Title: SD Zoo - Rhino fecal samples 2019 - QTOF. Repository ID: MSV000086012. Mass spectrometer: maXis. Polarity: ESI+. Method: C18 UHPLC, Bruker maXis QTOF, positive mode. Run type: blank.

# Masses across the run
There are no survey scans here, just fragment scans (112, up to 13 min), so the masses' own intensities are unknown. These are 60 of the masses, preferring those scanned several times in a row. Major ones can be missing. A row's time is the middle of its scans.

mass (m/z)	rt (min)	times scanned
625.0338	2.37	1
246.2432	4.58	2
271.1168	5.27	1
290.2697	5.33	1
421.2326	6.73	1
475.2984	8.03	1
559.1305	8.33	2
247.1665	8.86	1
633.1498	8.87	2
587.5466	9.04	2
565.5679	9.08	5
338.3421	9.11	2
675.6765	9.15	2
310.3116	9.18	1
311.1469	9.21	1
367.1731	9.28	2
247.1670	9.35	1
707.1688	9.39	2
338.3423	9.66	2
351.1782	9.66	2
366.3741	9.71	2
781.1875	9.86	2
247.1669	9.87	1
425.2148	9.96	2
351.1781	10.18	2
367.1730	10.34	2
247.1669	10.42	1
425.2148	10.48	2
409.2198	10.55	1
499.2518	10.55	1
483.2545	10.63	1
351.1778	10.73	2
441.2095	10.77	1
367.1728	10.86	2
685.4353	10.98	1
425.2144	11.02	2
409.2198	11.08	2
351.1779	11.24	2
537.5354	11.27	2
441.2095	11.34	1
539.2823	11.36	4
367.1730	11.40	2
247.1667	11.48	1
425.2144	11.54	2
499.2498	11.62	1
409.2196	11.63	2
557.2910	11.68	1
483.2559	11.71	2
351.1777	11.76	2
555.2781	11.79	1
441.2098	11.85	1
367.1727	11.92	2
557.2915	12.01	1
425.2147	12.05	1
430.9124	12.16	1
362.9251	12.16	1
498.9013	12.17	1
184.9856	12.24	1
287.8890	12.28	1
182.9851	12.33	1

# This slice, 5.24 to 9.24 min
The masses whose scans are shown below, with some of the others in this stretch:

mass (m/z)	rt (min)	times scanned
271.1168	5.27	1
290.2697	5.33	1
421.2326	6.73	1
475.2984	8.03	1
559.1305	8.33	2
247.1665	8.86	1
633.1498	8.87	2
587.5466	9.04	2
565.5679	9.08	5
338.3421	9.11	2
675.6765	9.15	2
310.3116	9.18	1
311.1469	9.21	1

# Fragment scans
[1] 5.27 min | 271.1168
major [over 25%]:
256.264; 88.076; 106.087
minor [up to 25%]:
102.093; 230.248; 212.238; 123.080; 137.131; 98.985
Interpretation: Low-mass fragments fit 106.087 C4H12NO2+, 102.093 C5H12NO+, 88.076 C4H10NO+.

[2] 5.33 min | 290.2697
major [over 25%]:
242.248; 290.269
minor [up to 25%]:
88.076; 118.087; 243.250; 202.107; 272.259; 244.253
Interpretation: Tentative composition C16H36NO3+. Confidence 0.50.
Peak assignments: 88.076 C4H10NO+ | 118.087 C5H12NO2+ | 242.248 C15H32NO+ (CH4O2 lost) | 272.259 C16H34NO2+ (H2O lost) | 290.269 C16H36NO3+ (precursor)
Candidates for C16H36NO3 [M]+, with the chance of each: 0.43 dodecyl-hydroxy-bis(2-hydroxyethyl)azanium, CCCCCCCCCCCC[N+](O)(CCO)CCO | 0.57 other

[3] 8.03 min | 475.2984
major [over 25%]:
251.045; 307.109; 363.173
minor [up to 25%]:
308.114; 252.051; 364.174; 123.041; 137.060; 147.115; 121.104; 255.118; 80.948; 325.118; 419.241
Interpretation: Likely formula C28H43O4P ([M+H]+, ion C28H44O4P+). Confidence 0.88. Likely class: Organic phosphoric acids and derivatives.
Peak assignments: 251.045 C12H12O4P+ | 255.118 C20H15+ | 307.109 C16H20O4P+ | 363.173 C20H28O4P+

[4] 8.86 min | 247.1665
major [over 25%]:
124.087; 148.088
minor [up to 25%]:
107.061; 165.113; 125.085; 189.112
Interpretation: Tentative composition C12H19N6+. Confidence 0.74.
Peak assignments: 107.061 C6H7N2+ | 124.087 C6H10N3+ | 148.088 C8H10N3+ (C4H9N3 lost) | 165.113 C8H13N4+ (C4H6N2 lost)

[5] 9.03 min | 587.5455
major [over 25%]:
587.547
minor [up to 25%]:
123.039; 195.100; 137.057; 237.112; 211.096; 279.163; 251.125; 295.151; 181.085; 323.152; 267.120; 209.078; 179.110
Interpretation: Tentative composition C36H72N2NaO2+. Another ion of the same compound would help confirm this.

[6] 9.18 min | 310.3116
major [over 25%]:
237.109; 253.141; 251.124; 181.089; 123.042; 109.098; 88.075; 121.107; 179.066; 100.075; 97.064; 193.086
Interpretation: Tentative composition C20H40NO+. A better scan would help confirm this. Much of the strong signal is not assigned to this ion.

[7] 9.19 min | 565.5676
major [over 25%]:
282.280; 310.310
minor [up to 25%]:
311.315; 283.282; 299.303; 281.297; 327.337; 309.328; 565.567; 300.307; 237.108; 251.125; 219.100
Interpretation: Likely N-[2-(hexadecanoylamino)ethyl]octadecanamide, CCCCCCCCCCCCCCCCCC(=O)NCCNC(=O)CCCCCCCCCCCCCCC or a close isomer (C36H72N2O2, [M+H]+). Confidence 0.72.
Peak assignments: 281.297 C18H37N2+ | 282.280 C18H36NO+ | 309.328 C20H41N2+ | 310.310 C20H40NO+ | 327.337 C20H43N2O+ | 565.567 C36H73N2O2+ (precursor)

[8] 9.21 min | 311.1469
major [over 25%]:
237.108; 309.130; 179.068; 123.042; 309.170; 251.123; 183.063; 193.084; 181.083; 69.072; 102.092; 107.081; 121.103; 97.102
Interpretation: Tentative composition C14H24NaO6+. A better scan would help confirm this.

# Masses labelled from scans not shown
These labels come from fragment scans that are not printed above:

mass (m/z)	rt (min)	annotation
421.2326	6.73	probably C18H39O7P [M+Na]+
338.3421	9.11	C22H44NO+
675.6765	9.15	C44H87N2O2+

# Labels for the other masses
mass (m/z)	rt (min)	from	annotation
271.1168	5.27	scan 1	unknown
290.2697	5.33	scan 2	tentatively C16H36NO3+
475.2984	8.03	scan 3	probably C28H43O4P [M+H]+
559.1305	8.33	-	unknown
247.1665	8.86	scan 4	tentatively C12H19N6+
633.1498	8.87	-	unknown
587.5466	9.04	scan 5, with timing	probably [M+Na]+ of the molecule that gives 565.5679 (likely N-[2-(hexadecanoylamino)ethyl]octadecanamide or an isomer), usually a lab contaminant
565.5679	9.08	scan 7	likely N-[2-(hexadecanoylamino)ethyl]octadecanamide or an isomer, C36H72N2O2 [M+H]+, usually a lab contaminant
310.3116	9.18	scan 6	tentatively C20H40NO+ (the spectrum may be mixed)
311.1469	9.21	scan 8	tentatively C14H24NaO6+

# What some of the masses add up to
- At 9.08 min, 2 masses probably come from one molecule, likely N-[2-(hexadecanoylamino)ethyl]octadecanamide or an isomer (C36H72N2O2), usually a lab contaminant: 565.5679 [M+H]+ and 587.5466 [M+Na]+.